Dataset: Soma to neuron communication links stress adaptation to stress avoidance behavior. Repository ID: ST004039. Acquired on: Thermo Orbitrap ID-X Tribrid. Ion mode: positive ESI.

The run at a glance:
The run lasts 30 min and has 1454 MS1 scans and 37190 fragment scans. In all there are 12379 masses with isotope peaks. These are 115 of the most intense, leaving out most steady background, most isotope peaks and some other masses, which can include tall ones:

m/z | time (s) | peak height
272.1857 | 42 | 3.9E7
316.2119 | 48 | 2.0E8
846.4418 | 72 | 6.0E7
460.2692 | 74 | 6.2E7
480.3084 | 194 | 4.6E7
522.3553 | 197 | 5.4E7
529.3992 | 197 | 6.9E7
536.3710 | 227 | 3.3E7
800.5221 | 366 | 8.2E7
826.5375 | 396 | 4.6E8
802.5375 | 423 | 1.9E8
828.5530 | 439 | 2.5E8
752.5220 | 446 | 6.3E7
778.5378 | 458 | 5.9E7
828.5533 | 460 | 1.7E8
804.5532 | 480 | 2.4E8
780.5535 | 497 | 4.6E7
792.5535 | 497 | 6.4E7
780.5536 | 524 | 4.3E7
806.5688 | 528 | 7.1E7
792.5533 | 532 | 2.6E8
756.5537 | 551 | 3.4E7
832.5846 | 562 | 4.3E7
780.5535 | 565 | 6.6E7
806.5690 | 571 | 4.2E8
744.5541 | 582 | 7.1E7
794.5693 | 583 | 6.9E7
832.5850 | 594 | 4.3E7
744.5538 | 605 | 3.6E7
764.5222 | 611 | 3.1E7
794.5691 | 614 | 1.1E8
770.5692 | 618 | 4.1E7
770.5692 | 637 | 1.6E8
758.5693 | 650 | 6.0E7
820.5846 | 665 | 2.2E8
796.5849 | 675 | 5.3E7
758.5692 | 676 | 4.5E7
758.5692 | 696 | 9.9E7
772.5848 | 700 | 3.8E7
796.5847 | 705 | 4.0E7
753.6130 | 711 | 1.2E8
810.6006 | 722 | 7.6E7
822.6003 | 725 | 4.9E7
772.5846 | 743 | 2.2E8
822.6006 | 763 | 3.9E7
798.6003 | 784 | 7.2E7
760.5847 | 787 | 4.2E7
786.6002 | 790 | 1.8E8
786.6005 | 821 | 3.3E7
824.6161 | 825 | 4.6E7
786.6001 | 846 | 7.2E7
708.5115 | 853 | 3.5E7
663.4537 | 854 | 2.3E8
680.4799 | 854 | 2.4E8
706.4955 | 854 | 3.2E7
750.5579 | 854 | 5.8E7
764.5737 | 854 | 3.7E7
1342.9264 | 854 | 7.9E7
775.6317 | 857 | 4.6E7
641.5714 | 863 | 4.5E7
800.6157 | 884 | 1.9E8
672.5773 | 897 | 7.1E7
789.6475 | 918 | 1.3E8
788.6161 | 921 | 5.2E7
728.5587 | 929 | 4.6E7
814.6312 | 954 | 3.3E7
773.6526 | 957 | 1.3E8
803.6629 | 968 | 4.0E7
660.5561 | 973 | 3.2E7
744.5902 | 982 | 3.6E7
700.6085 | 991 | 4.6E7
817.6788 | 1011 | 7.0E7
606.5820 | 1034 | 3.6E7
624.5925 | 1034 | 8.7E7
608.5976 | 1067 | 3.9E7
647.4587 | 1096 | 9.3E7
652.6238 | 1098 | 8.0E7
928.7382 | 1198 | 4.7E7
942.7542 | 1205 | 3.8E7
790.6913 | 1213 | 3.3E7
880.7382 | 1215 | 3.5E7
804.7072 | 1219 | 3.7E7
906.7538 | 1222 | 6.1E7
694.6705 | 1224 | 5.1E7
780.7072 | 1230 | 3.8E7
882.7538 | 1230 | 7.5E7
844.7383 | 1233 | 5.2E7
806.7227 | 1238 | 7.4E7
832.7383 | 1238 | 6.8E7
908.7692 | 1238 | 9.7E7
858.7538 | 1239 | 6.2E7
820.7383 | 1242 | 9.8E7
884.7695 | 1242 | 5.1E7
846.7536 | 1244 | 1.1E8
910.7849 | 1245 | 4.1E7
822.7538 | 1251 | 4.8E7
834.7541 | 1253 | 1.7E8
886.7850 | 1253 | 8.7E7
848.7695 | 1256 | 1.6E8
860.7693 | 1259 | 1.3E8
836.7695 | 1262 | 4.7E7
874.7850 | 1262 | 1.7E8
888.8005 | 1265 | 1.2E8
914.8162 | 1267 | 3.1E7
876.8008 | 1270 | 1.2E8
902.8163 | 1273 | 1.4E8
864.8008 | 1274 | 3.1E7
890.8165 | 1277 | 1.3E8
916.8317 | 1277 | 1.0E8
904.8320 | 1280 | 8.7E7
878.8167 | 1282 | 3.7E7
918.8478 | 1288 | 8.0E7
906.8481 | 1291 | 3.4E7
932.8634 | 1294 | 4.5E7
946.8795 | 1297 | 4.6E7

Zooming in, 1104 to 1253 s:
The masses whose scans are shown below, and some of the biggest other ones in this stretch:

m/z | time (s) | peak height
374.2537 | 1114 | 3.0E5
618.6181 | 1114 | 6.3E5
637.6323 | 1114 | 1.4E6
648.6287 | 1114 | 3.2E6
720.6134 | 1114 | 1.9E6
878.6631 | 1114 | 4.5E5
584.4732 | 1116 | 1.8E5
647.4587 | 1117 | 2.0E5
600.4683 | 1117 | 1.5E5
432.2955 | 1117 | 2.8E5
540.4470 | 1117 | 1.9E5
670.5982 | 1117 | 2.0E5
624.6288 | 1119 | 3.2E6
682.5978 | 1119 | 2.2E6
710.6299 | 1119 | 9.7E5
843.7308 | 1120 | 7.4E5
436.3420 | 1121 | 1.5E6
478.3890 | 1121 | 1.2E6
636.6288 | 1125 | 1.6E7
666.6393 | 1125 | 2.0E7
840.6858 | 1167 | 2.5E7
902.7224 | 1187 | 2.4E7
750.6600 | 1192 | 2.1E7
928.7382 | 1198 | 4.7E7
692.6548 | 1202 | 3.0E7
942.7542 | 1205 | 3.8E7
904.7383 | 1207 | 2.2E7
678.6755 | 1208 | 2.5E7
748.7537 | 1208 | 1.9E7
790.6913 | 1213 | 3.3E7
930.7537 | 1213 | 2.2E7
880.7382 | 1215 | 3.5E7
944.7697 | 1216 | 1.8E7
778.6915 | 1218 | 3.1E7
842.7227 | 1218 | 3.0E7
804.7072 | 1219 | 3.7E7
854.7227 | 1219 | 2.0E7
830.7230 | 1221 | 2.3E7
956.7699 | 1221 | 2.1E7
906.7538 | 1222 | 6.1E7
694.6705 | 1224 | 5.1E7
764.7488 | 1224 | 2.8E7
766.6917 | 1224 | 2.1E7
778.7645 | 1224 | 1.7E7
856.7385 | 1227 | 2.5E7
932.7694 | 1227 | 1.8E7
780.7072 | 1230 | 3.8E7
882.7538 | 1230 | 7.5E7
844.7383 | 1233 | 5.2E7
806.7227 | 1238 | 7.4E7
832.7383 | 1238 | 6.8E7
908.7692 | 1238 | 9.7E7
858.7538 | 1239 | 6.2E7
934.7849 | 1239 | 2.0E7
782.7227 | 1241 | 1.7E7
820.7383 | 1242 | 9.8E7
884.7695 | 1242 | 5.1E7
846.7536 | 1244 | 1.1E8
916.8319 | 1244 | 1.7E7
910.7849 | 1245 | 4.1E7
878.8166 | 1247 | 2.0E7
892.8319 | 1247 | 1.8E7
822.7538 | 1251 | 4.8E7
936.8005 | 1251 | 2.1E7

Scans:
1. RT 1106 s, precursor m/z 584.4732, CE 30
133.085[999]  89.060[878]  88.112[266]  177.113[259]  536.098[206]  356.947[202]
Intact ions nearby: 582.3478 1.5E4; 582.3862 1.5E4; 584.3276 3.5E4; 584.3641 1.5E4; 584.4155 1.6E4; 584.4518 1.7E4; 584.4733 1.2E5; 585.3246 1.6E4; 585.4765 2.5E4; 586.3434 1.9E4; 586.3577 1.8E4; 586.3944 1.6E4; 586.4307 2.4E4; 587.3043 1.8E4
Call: The ion is C30H66NO9+. Class: Organooxygen compounds.
Annotated peaks:
  m/z 89.060 C4H9O2+
  m/z 133.085 C6H13O3+

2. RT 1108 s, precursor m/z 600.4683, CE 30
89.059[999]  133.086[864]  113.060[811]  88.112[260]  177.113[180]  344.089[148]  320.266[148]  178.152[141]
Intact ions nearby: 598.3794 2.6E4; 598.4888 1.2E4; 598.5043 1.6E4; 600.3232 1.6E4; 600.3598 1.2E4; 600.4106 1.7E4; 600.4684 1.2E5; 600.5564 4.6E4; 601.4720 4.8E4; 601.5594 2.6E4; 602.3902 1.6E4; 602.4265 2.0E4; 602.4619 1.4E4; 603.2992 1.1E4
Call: The ion is C30H66NO10+. Class: Organooxygen compounds.
Annotated peaks:
  m/z 89.059 C4H9O2+
  m/z 113.060 C6H9O2+
  m/z 133.086 C6H13O3+
  m/z 177.113 C8H17O4+

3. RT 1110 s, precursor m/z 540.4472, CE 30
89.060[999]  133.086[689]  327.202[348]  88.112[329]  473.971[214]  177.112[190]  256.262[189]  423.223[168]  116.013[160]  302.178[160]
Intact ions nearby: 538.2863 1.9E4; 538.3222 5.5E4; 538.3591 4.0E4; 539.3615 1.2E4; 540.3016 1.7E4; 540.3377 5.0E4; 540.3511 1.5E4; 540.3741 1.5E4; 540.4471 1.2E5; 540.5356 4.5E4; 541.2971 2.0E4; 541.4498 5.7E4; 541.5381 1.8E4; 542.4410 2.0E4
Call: The ion is C28H62NO8+. Class: Organooxygen compounds.
Annotated peaks:
  m/z 256.262 C16H34NO+
  m/z 327.202 C14H31O8+

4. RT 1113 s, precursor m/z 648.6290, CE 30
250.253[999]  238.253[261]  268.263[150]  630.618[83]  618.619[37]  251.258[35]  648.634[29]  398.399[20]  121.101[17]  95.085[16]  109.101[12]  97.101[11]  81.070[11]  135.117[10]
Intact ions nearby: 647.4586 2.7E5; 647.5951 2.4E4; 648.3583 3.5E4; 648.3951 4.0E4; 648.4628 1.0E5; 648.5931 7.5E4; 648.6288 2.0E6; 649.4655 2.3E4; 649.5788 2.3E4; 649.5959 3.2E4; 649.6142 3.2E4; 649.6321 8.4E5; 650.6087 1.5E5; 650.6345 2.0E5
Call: The ion is C42H82NO3+. Class: Sphingolipids.
Annotated peaks:
  m/z 238.253 C16H32N+
  m/z 250.253 C17H32N+
  m/z 268.263 C17H34NO+
  m/z 630.618 C42H80NO2+ loss of H2O
  m/z 648.634 precursor

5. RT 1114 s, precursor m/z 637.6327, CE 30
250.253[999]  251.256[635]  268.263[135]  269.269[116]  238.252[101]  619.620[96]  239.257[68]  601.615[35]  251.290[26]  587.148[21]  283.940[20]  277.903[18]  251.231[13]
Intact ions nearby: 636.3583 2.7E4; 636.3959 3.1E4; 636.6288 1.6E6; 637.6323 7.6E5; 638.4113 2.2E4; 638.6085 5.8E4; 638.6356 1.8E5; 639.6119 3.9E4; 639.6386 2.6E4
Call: A weak lead: Cer 41:1;O2, C41H81NO3, [M+H]+. The selected precursor is its M+1 isotope peak.

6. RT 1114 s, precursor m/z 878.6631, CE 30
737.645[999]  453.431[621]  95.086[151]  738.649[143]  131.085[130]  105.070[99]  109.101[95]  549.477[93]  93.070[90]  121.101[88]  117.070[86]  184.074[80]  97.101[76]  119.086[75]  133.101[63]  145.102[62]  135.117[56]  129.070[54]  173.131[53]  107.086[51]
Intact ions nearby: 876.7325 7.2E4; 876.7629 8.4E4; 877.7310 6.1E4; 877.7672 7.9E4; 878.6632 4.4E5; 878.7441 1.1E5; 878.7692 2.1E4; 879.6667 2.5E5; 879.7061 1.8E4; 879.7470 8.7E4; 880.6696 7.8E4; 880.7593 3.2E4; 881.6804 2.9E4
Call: The ion is C51H93NO8P+. Class: Glycerophospholipids.
Annotated peaks:
  m/z 93.070 C7H9+
  m/z 95.086 C7H11+
  m/z 97.101 C7H13+
  m/z 105.070 C8H9+
  m/z 107.086 C8H11+
  m/z 109.101 C8H13+
  m/z 117.070 C9H9+
  m/z 119.086 C9H11+
  m/z 121.101 C9H13+
  m/z 129.070 C10H9+
  m/z 131.085 C10H11+
  m/z 133.101 C10H13+
  m/z 135.117 C10H15+
  m/z 145.102 C11H13+
  m/z 173.131 C13H17+
  m/z 184.074 C5H15NO4P+
  m/z 453.431 C32H55N+•
  m/z 737.645 C49H85O4+

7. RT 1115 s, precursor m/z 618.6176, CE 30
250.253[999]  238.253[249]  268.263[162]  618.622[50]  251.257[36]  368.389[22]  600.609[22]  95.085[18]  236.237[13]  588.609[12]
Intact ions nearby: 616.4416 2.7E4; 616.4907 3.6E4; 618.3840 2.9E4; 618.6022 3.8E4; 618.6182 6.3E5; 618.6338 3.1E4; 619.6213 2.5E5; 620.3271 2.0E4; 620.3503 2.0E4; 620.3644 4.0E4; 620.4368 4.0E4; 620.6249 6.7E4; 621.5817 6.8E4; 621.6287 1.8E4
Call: The ion is C41H80NO2+. Class: Sphingolipids.
Annotated peaks:
  m/z 238.253 C16H32N+
  m/z 250.253 C17H32N+
  m/z 268.263 C17H34NO+
  m/z 618.622 precursor

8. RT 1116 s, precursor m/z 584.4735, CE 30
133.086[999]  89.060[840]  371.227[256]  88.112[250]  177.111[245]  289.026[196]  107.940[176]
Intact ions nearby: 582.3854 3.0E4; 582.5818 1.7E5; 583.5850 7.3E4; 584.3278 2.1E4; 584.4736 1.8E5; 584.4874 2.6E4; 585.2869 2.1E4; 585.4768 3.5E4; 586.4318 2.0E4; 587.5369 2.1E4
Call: The ion is C30H66NO9+.
Annotated peaks:
  m/z 89.060 C4H9O2+
  m/z 133.086 C6H13O3+
  m/z 177.111 C8H17O4+
  m/z 371.227 C16H35O9+

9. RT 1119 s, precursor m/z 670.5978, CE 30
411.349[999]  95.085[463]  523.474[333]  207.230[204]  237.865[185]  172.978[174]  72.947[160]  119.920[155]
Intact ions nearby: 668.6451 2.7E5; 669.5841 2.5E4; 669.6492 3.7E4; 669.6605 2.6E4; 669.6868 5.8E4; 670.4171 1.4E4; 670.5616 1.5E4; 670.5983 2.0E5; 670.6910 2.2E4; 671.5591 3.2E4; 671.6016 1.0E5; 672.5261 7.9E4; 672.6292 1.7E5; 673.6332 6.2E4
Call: Tentative composition C40H80NO6+.

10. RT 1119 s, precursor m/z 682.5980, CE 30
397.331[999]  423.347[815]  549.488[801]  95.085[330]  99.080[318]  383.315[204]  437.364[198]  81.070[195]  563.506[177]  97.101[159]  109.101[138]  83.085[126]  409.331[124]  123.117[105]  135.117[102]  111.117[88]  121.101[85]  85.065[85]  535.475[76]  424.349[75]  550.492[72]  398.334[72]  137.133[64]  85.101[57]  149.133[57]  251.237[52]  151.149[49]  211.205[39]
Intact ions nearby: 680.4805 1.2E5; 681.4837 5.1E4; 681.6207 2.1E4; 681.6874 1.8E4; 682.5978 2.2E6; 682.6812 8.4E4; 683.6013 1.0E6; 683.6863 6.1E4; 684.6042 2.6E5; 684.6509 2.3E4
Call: [M+NH4]+ of TG 38:1, C41H76O6 (rule-based lipid annotation).
Annotated peaks:
  m/z 81.070 C6H9+
  m/z 83.085 C6H11+
  m/z 85.065 C5H9O+
  m/z 85.101 C6H13+
  m/z 95.085 C7H11+
  m/z 97.101 C7H13+
  m/z 99.080 C6H11O+
  m/z 109.101 C8H13+
  m/z 111.117 C8H15+
  m/z 121.101 C9H13+
  m/z 123.117 C9H15+
  m/z 135.117 C10H15+
  m/z 137.133 C10H17+
  m/z 149.133 C11H17+
  m/z 151.149 C11H19+
  m/z 251.237 C17H31O+
  m/z 383.315 C23H43O4+
  m/z 397.331 C24H45O4+
  m/z 409.331 C25H45O4+
  m/z 423.347 C26H47O4+
  m/z 549.488 C35H65O4+
  m/z 563.506 C39H65NO+•

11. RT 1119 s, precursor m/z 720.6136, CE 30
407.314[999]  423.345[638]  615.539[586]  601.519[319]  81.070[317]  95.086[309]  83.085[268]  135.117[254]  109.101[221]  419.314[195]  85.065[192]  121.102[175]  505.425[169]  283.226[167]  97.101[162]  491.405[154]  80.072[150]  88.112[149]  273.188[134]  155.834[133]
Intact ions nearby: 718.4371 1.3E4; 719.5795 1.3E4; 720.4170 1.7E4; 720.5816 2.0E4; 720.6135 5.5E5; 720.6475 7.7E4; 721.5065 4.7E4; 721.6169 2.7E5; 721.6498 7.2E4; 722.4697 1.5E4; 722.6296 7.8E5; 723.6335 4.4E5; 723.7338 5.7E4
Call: C44H82NO6+; most likely C44H78O6 as [M+NH4]+. No structure assigned. Class: Glycerolipids.
Annotated peaks:
  m/z 81.070 C6H9+
  m/z 83.085 C6H11+
  m/z 85.065 C5H9O+
  m/z 95.086 C7H11+
  m/z 97.101 C7H13+
  m/z 109.101 C8H13+
  m/z 121.102 C9H13+
  m/z 135.117 C10H15+
  m/z 283.226 C17H31O3+
  m/z 407.314 C25H43O4+
  m/z 419.314 C26H43O4+
  m/z 505.425 C32H57O4+
  m/z 601.519 C39H69O4+

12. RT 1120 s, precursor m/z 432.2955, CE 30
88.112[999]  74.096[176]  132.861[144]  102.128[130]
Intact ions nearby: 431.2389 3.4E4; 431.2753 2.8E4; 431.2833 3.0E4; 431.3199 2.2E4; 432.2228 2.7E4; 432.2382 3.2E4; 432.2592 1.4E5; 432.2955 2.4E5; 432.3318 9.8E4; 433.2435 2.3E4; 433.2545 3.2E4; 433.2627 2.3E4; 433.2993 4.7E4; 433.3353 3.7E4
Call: Tentative composition C22H42NO7+. A better scan would help confirm this. The spectrum may be mixed.
Annotated peaks:
  m/z 74.096 C4H12N+
  m/z 88.112 C5H14N+
  m/z 102.128 C6H16N+

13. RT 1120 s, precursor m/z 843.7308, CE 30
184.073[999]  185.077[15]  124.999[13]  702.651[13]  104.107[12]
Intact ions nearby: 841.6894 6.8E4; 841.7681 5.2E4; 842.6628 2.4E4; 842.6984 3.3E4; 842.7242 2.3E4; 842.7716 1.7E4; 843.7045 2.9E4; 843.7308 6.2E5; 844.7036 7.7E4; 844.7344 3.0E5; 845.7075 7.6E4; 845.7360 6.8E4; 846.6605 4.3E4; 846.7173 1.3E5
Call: sphingomyelin; SM 44:1;O2; C49H99N2O6P; [M+H]+.
Annotated peaks:
  m/z 184.073 C5H15NO4P+

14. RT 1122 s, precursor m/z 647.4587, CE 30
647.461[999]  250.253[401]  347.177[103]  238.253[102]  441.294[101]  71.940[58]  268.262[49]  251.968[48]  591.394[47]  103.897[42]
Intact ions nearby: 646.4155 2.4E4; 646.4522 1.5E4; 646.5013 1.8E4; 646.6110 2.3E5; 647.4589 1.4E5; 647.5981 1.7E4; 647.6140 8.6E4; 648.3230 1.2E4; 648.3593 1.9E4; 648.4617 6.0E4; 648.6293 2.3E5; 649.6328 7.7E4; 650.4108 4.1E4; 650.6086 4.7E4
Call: Tentative composition C42H64O3P+. A better scan would help confirm this.

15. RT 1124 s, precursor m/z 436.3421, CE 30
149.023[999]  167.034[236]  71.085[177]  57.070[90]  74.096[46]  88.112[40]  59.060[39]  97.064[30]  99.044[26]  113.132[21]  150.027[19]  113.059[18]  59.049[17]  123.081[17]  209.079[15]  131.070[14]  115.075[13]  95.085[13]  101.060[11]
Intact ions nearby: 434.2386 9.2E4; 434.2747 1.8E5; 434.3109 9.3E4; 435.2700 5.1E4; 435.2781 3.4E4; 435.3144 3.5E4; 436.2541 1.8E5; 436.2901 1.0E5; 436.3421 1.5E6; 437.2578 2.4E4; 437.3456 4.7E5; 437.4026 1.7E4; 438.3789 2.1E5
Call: C26H46NO4+; most likely C26H42O4 as [M+NH4]+. No structure assigned.
Annotated peaks:
  m/z 57.070 C4H9+
  m/z 71.085 C5H11+
  m/z 149.023 C8H5O3+
  m/z 167.034 C8H7O4+

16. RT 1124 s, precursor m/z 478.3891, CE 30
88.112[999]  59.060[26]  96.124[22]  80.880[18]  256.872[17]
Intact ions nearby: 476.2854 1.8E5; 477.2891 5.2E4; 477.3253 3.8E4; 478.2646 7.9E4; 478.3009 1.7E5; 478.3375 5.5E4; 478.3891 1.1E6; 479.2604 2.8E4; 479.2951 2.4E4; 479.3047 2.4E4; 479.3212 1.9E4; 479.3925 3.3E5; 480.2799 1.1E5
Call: The ion is C29H52NO4+.
Annotated peaks:
  m/z 88.112 C5H14N+

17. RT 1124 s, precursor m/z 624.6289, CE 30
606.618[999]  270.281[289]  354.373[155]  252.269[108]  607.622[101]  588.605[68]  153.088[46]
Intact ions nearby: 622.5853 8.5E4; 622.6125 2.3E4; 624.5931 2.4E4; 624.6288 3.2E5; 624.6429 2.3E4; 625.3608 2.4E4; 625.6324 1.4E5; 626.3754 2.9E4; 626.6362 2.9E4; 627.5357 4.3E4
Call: C40H82NO3+; most likely C40H81NO3 as [M+H]+. No structure assigned. Class: Sphingolipids.
Annotated peaks:
  m/z 252.269 C17H34N+
  m/z 354.373 C23H48NO+
  m/z 588.605 C40H78NO+ loss of 2 H2O
  m/z 606.618 C40H80NO2+ loss of H2O

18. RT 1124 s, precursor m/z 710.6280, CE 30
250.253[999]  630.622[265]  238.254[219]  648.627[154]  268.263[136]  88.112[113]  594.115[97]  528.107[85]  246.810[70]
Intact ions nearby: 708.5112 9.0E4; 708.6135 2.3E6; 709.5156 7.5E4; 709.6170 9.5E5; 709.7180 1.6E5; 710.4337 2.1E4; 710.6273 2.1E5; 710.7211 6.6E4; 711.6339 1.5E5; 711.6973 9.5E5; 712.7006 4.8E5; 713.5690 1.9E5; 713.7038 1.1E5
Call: Ranked ion formulas (unconfirmed): C43H84NO6+ 0.64. Assuming C43H84NO6+: assigned product ions: 648.627 C42H82NO3+, 268.263 C17H34NO+, 250.253 C17H32N+, 238.254 C16H32N+.

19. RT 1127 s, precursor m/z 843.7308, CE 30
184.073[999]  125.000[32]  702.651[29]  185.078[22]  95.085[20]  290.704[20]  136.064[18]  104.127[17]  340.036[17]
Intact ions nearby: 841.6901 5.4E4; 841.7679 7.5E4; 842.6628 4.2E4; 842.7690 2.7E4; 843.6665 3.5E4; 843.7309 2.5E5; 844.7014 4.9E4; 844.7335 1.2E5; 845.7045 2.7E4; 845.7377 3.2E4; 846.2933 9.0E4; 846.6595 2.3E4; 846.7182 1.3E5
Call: [M+H]+ of SM 44:1;O2, C49H99N2O6P (rule-based lipid annotation).
Annotated peaks:
  m/z 184.073 C5H15NO4P+

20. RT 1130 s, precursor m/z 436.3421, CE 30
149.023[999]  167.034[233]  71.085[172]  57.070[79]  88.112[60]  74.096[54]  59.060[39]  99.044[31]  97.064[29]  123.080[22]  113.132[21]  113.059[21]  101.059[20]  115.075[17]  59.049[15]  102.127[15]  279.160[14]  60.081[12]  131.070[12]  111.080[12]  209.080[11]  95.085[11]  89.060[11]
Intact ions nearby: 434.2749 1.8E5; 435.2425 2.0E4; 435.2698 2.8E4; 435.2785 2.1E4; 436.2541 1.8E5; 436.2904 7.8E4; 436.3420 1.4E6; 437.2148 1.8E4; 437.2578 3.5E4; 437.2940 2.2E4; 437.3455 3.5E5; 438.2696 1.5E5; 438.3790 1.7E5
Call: C26H46NO4+; most likely C26H42O4 as [M+NH4]+. No structure assigned. Class: Benzene and substituted derivatives.
Annotated peaks:
  m/z 57.070 C4H9+
  m/z 71.085 C5H11+
  m/z 149.023 C8H5O3+
  m/z 167.034 C8H7O4+

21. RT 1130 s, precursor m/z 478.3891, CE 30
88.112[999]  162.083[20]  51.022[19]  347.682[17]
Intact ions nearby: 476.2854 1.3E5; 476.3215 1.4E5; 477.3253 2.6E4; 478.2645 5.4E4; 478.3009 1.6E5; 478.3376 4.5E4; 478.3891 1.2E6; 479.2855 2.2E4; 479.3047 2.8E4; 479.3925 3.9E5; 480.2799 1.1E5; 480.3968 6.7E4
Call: The ion is C29H52NO4+.
Annotated peaks:
  m/z 88.112 C5H14N+

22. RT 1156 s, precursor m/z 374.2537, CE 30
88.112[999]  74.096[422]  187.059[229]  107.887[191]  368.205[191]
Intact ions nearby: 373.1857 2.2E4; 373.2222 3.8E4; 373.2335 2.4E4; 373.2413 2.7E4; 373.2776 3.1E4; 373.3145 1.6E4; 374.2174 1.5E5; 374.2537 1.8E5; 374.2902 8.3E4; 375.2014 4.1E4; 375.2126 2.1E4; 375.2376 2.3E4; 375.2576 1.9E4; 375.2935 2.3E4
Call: Tentative composition C19H36NO6+. A better scan would help confirm this. The spectrum may be mixed.
Annotated peaks:
  m/z 74.096 C4H12N+
  m/z 88.112 C5H14N+
  m/z 187.059 C8H11O5+

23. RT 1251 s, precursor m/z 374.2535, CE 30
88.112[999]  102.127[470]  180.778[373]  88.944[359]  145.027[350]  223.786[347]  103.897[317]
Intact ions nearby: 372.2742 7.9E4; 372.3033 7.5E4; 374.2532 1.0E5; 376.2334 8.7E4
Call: Tentative composition C19H36NO6+. A better scan would help confirm this.

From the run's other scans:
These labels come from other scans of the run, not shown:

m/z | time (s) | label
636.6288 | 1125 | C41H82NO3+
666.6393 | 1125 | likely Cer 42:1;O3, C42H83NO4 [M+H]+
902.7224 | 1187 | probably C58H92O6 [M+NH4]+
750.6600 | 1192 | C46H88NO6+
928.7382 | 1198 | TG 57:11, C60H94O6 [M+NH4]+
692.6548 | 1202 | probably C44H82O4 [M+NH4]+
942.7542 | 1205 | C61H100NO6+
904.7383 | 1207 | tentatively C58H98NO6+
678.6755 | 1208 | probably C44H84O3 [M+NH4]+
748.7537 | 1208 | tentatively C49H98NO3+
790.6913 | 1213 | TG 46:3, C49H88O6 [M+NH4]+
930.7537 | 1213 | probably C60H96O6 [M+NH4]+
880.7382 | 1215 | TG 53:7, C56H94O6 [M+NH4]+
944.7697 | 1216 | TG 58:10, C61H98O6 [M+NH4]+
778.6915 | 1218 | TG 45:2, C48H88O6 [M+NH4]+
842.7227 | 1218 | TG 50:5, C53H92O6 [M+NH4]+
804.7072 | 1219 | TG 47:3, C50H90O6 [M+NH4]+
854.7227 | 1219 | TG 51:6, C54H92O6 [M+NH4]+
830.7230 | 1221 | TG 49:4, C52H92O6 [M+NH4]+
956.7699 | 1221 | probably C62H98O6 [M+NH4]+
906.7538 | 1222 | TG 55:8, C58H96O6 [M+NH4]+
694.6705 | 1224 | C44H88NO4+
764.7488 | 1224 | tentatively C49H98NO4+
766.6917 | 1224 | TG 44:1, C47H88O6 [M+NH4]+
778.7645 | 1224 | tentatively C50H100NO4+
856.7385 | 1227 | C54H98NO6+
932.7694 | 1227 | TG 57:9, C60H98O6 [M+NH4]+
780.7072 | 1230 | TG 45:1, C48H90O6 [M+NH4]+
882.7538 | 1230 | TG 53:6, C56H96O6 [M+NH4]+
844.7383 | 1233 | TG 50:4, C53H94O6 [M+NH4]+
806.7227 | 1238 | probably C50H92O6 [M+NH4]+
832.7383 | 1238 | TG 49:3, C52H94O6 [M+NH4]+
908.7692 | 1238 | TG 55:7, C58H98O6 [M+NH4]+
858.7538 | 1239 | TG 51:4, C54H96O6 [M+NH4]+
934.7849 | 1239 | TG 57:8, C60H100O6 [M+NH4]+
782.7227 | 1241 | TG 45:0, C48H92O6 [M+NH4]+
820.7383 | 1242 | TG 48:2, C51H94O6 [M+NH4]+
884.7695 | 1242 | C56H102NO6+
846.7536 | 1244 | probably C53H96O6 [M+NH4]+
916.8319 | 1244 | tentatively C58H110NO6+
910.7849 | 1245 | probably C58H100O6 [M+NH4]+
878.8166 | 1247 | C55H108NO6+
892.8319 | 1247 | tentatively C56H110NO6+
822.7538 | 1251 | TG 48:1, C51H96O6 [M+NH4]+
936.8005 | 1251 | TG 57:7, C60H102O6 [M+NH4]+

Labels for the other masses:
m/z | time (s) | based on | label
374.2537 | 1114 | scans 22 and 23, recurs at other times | tentatively C19H36NO6+ (the spectrum may be mixed) (perhaps background, or a peak's tail)
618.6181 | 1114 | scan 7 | C41H80NO2+
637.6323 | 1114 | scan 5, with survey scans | probably an isotope peak of 636.6288
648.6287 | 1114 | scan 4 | C42H82NO3+
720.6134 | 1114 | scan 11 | probably C44H78O6 [M+NH4]+
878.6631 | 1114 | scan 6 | C51H93NO8P+
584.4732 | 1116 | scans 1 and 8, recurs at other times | C30H66NO9+ (perhaps background, or a peak's tail)
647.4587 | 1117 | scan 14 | tentatively C42H64O3P+
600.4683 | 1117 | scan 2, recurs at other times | C30H66NO10+ (perhaps background, or a peak's tail)
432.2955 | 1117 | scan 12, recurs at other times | tentatively C22H42NO7+ (the spectrum may be mixed) (perhaps background, or a peak's tail)
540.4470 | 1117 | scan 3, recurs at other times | C28H62NO8+ (perhaps background, or a peak's tail)
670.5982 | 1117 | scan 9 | tentatively C40H80NO6+
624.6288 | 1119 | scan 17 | probably C40H81NO3 [M+H]+
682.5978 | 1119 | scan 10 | TG 38:1, C41H76O6 [M+NH4]+
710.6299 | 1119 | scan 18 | no label
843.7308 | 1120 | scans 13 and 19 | SM 44:1;O2, C49H99N2O6P [M+H]+
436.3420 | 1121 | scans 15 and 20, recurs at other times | probably C26H42O4 [M+NH4]+ (perhaps background, or a peak's tail)
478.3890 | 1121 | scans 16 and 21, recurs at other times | C29H52NO4+ (perhaps background, or a peak's tail)
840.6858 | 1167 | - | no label